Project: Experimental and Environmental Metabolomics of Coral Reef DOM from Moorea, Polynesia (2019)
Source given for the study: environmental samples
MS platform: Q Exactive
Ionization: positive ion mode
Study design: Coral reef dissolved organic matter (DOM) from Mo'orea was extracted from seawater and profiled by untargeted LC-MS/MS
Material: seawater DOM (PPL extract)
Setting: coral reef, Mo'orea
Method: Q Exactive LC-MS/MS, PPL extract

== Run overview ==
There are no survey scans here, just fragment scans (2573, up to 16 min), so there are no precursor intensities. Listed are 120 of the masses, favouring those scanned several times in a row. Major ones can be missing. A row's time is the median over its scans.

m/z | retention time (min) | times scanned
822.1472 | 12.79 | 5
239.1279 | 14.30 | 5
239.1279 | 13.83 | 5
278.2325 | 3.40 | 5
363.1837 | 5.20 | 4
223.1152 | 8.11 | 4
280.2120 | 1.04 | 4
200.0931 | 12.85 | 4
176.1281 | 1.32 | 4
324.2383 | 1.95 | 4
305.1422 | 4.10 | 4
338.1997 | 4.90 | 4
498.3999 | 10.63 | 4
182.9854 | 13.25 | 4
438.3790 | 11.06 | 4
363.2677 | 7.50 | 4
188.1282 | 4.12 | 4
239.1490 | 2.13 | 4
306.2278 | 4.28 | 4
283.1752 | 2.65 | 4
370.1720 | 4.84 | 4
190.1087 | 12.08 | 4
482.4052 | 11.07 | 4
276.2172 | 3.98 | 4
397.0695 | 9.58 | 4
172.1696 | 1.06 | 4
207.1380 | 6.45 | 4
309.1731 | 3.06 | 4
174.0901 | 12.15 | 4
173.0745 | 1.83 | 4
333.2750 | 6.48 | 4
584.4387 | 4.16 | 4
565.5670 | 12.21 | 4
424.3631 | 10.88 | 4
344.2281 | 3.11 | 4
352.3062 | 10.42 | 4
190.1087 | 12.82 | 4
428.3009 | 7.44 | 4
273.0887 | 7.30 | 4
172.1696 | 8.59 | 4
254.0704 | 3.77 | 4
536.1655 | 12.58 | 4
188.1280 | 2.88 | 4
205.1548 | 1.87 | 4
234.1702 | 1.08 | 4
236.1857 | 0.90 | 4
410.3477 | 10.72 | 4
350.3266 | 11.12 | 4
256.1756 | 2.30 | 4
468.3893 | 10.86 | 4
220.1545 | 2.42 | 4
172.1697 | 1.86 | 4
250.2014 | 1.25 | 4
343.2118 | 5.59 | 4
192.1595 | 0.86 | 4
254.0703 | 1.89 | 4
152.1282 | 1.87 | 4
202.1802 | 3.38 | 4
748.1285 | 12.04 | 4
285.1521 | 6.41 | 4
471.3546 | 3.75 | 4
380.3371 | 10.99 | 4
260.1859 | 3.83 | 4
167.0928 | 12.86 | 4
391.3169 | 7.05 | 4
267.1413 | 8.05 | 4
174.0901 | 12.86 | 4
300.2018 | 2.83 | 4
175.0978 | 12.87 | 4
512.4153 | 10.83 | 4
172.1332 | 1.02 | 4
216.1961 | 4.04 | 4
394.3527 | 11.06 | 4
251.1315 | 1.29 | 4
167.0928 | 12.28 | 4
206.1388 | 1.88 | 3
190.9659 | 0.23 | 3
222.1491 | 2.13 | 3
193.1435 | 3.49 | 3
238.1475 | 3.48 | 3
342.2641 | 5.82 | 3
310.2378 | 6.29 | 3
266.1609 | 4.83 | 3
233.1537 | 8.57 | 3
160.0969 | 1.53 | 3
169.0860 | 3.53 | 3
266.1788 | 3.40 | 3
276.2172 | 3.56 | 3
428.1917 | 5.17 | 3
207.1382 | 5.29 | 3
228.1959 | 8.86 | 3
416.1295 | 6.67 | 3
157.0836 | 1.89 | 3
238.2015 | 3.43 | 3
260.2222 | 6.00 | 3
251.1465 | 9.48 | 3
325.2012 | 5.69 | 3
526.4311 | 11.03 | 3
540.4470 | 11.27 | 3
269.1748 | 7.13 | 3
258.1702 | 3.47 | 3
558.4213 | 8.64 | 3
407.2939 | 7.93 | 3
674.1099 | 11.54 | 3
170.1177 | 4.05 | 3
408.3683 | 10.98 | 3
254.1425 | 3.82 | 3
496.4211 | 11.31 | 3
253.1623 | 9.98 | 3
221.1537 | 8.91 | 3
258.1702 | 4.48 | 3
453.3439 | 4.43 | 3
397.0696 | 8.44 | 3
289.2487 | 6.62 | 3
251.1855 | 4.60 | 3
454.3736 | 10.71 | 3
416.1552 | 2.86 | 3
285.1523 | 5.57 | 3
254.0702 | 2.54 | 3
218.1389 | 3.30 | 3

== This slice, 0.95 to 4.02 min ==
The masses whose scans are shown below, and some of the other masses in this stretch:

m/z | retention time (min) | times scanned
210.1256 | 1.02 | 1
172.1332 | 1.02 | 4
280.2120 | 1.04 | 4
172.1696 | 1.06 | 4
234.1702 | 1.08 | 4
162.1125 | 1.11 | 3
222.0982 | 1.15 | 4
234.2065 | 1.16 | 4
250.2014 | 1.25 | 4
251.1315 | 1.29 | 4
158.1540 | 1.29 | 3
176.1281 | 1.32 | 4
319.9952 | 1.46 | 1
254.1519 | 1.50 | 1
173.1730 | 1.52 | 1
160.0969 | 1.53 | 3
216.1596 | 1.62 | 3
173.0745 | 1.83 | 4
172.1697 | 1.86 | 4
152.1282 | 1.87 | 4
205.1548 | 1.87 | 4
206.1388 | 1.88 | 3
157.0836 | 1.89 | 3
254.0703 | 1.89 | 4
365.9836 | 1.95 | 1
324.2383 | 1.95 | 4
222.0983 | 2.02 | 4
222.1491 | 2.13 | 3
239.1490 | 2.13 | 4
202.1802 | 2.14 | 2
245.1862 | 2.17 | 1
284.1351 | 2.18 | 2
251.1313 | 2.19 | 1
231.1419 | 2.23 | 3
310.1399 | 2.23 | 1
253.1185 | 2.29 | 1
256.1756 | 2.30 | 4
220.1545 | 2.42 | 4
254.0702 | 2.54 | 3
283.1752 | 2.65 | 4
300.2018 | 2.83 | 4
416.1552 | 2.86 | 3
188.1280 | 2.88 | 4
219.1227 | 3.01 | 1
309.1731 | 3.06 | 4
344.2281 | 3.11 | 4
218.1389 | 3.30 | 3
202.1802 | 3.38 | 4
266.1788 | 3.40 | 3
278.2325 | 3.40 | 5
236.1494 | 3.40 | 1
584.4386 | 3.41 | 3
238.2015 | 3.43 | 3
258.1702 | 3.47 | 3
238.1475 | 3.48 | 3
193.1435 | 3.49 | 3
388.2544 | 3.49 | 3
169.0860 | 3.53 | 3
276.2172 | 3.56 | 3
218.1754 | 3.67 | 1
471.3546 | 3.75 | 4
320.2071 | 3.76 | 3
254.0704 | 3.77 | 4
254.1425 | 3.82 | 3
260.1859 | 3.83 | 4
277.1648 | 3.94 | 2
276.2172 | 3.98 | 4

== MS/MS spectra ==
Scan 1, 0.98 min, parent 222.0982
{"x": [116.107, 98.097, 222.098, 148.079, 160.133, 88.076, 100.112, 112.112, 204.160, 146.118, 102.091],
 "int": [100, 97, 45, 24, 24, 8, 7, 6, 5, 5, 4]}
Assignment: Best ion formula, uncertain: C9H20NOS2+. This spectrum alone may not be enough to confirm it. Estimated probability 0.68.
Structure candidates for C9H19NOS2 [M+H]+, most likely first: CC(O)CN1CC(C)SSC(C)C1 (in silico) (0.11); other (0.89)

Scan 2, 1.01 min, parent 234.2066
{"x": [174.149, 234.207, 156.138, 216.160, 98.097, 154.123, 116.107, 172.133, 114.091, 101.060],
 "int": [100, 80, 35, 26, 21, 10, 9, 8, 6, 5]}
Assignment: The ion is C12H28NO3+. A better scan would help confirm this. Estimated probability 0.98.

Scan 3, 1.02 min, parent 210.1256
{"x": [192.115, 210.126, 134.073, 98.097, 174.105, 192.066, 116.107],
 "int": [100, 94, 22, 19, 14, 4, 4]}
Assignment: Mass differences fit H2O to 192.115. Ion C10H21KNO+, likely [M+K]+ of C10H21NO; structure open. Another ion of the same compound would help confirm this. Estimated probability 0.81.

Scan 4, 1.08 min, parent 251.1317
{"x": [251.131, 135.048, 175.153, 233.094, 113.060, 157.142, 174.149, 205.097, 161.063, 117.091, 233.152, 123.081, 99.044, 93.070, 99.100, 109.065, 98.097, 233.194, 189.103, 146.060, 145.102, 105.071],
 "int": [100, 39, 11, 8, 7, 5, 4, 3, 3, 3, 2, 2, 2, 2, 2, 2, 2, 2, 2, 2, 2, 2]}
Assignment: By mass alone: 174.149 C9H20NO2+, 117.091 C6H13O2+, 98.097 C6H12N+, 93.070 C7H9+. No formula scored well. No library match.

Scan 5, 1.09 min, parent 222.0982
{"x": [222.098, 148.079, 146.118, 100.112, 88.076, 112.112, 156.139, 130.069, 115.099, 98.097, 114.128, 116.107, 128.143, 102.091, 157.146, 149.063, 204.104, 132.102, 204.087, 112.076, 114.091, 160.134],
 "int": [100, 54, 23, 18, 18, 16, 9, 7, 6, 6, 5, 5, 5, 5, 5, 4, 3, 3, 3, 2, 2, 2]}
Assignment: Best ion formula, uncertain: C9H20NOS2+. This spectrum alone may not be enough to confirm it. Estimated probability 0.68.
Structure candidates for C9H19NOS2 [M+H]+, most likely first: CC(O)CN1CC(C)SSC(C)C1 (in silico) (0.11); other (0.89)

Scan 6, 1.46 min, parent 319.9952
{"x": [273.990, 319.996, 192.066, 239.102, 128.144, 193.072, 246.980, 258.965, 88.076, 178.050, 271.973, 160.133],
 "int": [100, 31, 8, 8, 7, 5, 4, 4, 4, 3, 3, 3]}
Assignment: Mass differences fit CH2O2 to 273.990. No formula scored well. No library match.

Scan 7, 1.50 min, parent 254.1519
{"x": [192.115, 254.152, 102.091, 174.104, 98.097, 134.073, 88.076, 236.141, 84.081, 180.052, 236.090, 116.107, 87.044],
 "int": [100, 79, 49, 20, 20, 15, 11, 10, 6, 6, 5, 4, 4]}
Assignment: Mass differences fit H2O to 236.141. Best ion formula, uncertain: C12H25KNO2+. Another ion of the same compound would help confirm this. Estimated probability 0.83.

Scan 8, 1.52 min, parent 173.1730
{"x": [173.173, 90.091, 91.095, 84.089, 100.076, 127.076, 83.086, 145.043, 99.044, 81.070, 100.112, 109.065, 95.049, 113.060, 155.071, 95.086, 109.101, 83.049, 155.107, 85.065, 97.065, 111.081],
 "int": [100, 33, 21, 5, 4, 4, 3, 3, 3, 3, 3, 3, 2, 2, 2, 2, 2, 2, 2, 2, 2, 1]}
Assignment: Ion C10H22NO+, likely [M+H]+ of C10H21NO; structure open. What was isolated is the M+1 isotope of that ion. Estimated probability 0.91.

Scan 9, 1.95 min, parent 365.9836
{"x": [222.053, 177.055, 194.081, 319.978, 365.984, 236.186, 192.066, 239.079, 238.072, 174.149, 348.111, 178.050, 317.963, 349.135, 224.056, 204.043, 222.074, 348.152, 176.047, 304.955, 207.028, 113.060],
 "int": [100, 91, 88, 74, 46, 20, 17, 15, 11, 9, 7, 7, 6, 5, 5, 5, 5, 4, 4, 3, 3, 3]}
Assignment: Mass differences fit CH2O2 to 319.978. No formula scored well. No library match.

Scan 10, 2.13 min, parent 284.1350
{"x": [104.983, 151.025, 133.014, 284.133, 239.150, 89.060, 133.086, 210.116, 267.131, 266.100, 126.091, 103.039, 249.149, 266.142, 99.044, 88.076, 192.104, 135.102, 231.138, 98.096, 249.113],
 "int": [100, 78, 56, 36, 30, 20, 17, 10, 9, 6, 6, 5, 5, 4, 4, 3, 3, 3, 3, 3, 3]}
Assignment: By mass alone: 133.086 C6H13O3+, 126.091 C7H12NO+, 103.039 C4H7O3+, 89.060 C4H9O2+. Commonly read as 133.086 (polyethylene glycol unit), 89.060 (polyethylene glycol unit), though other structures fit. No formula scored well. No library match.

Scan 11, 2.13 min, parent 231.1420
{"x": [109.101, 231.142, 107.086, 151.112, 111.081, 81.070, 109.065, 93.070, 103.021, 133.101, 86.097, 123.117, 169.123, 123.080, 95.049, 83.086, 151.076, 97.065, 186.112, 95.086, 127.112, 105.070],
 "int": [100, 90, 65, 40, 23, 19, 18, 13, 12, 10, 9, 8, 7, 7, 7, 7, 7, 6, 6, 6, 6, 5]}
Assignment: Best ion formula, uncertain: C12H23O2S+. A better scan would help confirm this. Estimated probability 0.79.

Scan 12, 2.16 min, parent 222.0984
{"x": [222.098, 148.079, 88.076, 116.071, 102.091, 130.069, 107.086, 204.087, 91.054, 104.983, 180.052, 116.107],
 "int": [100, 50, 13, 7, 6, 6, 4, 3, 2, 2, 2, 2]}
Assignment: Best ion formula, uncertain: C9H20NOS2+. This spectrum alone may not be enough to confirm it. Estimated probability 0.68.
Structure candidates for C9H19NOS2 [M+H]+, most likely first: CC(O)CN1CC(C)SSC(C)C1 (in silico) (0.11); other (0.89)

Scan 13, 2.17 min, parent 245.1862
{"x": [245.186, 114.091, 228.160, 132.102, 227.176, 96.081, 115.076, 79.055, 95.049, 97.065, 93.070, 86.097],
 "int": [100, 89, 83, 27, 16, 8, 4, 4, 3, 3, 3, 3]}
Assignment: Mass differences fit NH3 to 228.160, H2O to 227.176. [M+H]+ of C12H24N2O3, probably N-(6-aminohexanoyl)-6-aminohexanoic acid, NCCCCCC(=O)NCCCCCC(=O)O. Estimated probability 0.73. Class: Fatty Acyls.
Structure candidates for C12H24N2O3 [M+H]+, most likely first: N-(6-aminohexanoyl)-6-aminohexanoic acid, NCCCCCC(=O)NCCCCCC(=O)O (0.73); other (0.27)

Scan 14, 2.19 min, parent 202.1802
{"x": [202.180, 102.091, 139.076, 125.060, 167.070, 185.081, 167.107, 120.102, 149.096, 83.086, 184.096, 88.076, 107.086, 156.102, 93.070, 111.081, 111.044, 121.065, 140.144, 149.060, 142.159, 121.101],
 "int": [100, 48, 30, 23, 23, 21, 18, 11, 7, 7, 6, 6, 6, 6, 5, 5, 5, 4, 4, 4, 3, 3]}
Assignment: The ion is C11H24NO2+.

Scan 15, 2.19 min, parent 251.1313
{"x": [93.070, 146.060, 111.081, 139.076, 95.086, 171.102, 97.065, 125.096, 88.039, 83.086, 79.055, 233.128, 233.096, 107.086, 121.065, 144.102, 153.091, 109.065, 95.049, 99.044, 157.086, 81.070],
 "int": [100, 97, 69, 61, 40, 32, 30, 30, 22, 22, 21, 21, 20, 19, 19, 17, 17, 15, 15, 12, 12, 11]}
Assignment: By mass alone: 107.086 C8H11+, 95.086 C7H11+, 93.070 C7H9+, 83.086 C6H11+, 79.055 C6H7+. No formula scored well. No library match.

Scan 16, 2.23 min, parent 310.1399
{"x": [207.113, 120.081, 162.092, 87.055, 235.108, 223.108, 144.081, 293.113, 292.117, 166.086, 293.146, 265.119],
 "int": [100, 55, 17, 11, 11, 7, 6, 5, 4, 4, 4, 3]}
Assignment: Mass differences fit C2H5NO2 to 235.108. Likely Ser-Phe-Gly, NC(CO)C(=O)NC(Cc1ccccc1)C(=O)NCC(=O)O or a close isomer (C14H19N3O5, [M+H]+). Estimated probability 0.72. Class: Polypeptides.

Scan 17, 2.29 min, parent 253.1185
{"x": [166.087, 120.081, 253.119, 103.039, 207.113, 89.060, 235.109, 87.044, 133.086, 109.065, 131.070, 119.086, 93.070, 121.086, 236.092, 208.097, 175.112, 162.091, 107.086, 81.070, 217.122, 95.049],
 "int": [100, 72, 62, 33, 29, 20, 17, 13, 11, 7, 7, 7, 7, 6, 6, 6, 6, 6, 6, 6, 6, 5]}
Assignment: Mass differences fit H2O to 235.109, CH2O2 to 207.113. Likely Ser-phe, NC(CO)C(=O)NC(Cc1ccccc1)C(=O)O or a close isomer (C12H16N2O4, [M+H]+). Estimated probability 0.75. Class: Carboxylic acids and derivatives. A better scan would help confirm this.
Structure candidates for C12H16N2O4 [M+H]+, most likely first: Ser-phe, NC(CO)C(=O)NC(Cc1ccccc1)C(=O)O (0.45); 2,5-diamino-4-hydroxy-3-oxo-6-phenylhexanoic acid, NC(C(=O)O)C(=O)C(O)C(N)Cc1ccccc1 (0.05); other (0.50)

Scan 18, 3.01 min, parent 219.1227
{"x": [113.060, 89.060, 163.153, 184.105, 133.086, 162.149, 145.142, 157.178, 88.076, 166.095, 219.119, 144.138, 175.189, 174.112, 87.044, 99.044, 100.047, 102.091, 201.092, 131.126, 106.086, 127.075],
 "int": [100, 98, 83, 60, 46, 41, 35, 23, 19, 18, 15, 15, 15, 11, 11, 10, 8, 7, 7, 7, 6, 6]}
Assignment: Assigned ions: 113.060 C6H9O2+, 89.060 C4H9O2+. Ion C10H19O5+, likely [M+H]+ of C10H18O5; structure open.

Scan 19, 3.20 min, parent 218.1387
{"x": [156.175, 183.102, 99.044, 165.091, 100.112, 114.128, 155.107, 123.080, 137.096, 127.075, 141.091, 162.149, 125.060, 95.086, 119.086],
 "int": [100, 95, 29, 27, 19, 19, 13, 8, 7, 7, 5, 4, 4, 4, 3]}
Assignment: Mass differences fit H2O + NH3 to 183.102. Ion C10H20NO4+, likely [M+NH4]+ of C10H16O4; structure open. Estimated probability 0.99.
Structure candidates for C10H16O4 [M+NH4]+, most likely first: 6,9-dioxo-decanoic acid, CC(=O)CCC(=O)CCCCC(=O)O (0.11); other (0.89)

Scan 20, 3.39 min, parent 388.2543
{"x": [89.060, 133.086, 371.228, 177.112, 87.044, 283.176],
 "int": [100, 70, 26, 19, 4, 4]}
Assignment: C16H34O9, seen as [M+NH4]+; assigned to Octaethylene glycol, OCCOCCOCCOCCOCCOCCOCCOCCO. Estimated probability 0.91. Class: Organooxygen compounds.
Structure candidates for C16H34O9 [M+NH4]+, most likely first: Octaethylene glycol, OCCOCCOCCOCCOCCOCCOCCOCCO (0.91); other (0.09)

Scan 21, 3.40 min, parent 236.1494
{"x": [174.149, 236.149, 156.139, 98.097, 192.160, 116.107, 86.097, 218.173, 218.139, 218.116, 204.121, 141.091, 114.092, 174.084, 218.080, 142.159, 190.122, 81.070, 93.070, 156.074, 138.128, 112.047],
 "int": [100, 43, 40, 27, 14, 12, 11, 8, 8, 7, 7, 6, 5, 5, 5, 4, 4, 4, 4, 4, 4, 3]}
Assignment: Peaks explained: 174.149 C9H20NO2+, 156.139 C9H18NO+. The ion is C10H22NO5+. Estimated probability 1.00.

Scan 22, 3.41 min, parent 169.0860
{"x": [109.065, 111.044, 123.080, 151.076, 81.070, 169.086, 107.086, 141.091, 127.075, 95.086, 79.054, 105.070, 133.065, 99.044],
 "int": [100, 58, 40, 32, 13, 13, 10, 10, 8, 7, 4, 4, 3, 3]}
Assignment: Peaks explained: 151.076 C9H11O2+, 123.080 C8H11O+, 111.044 C6H7O2+, 109.065 C7H9O+. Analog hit: 3-hydroxy-4,6-nonadienoic acid | CCC=CC=CC(O)CC(=O)O | [M+H-H2O]+ | delta +15.9949 | +O. Ion formula C9H13O3+. Treat the relationship as a lead only.

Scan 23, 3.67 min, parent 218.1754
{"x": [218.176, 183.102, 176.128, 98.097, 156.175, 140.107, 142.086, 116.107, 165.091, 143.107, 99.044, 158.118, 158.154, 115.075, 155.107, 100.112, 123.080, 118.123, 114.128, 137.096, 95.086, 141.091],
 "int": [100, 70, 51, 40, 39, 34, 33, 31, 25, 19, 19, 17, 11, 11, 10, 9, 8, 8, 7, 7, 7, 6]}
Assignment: Mass differences fit C3H6 to 176.128, C2H4O2 to 158.154. Best ion formula, uncertain: C11H24NO3+. This spectrum alone may not be enough to confirm it. Estimated probability 0.74.

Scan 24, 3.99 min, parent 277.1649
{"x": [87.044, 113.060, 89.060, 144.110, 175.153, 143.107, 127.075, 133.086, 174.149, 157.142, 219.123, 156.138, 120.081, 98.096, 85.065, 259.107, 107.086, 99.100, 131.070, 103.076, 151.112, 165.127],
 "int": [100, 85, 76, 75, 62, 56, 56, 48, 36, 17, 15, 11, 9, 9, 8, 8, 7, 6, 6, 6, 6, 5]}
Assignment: Ion C13H25O6+, likely [M+H]+ of C13H24O6; structure open. A better scan would help confirm this. Estimated probability 0.79.

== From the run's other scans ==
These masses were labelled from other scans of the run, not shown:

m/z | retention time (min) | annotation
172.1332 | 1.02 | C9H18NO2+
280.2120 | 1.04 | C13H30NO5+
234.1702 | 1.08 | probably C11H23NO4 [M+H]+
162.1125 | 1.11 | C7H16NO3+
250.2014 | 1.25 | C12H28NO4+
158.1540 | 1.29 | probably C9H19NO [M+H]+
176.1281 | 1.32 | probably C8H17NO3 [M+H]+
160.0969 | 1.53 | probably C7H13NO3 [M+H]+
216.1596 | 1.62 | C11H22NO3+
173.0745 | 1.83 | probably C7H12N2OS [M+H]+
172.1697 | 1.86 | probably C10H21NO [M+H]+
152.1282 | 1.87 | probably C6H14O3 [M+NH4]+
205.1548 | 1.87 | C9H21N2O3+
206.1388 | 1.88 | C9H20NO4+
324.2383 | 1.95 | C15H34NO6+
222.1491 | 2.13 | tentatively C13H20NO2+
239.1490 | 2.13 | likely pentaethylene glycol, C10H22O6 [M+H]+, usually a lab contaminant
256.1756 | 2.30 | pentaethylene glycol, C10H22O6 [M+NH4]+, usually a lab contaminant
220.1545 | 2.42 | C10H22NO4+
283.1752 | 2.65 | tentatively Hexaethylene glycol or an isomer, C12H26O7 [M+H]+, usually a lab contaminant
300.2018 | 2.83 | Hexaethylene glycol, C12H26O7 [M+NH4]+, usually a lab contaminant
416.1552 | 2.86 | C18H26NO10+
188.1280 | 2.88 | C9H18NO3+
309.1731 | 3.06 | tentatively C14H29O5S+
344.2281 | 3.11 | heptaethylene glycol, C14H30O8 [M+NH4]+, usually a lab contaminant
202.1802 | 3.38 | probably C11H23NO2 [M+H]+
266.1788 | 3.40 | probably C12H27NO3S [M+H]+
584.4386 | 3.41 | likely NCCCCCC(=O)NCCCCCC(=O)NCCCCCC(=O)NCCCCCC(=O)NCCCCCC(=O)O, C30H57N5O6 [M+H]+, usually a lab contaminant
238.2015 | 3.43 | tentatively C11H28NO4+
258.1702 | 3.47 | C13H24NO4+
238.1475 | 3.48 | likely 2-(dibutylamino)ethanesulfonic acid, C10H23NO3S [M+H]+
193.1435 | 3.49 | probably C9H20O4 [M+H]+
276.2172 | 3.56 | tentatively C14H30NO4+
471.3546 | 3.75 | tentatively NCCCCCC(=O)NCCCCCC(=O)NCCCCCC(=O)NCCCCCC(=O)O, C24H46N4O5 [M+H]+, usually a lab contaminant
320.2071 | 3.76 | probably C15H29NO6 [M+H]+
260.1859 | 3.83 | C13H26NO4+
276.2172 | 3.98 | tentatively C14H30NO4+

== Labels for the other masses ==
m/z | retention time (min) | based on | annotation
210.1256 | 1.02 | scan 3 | probably C10H21NO [M+K]+
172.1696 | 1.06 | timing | probably [M+H]+ of the molecule that gives 210.1256 (C10H21NO)
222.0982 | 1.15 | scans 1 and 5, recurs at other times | tentatively C9H20NOS2+ (perhaps background, or a peak's tail)
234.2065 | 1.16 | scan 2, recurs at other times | probably C12H28NO3+ (perhaps background, or a peak's tail)
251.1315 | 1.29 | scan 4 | unknown
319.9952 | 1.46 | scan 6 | unknown
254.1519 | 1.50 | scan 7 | tentatively C12H25KNO2+
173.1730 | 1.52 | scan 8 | perhaps an isotope peak of C10H22NO+
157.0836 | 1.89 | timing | probably [M+Na]+ of the molecule that gives 152.1282 (C6H14O3)
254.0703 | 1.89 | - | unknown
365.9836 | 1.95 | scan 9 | unknown
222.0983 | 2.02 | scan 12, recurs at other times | tentatively C9H20NOS2+ (perhaps background, or a peak's tail)
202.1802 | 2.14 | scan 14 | probably C11H24NO2+
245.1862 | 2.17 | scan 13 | likely N-(6-aminohexanoyl)-6-aminohexanoic acid, C12H24N2O3 [M+H]+, usually a lab contaminant
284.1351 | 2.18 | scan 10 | unknown
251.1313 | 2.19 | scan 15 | unknown
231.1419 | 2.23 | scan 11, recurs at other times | tentatively C12H23O2S+ (perhaps background, or a peak's tail)
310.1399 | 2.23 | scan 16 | likely Ser-Phe-Gly or an isomer, C14H19N3O5 [M+H]+
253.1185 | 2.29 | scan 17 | likely Ser-phe or an isomer, C12H16N2O4 [M+H]+
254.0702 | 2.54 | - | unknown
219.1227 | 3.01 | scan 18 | probably C10H18O5 [M+H]+
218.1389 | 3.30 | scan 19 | probably C10H16O4 [M+NH4]+
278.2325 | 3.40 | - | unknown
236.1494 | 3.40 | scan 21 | C10H22NO5+
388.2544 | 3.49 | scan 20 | Octaethylene glycol, C16H34O9 [M+NH4]+, usually a lab contaminant
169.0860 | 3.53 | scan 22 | C9H13O3+
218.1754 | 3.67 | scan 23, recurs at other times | tentatively C11H24NO3+ (perhaps background, or a peak's tail)
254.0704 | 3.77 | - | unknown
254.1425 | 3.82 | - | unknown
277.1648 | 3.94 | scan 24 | probably C13H24O6 [M+H]+

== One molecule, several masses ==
- At 1.02 min, 2 masses probably come from one molecule, C10H21NO: 210.1256 [M+K]+ and 172.1696 [M+H]+.
- At 1.87 min, 2 masses probably come from one molecule, C6H14O3: 152.1282 [M+NH4]+ and 157.0836 [M+Na]+.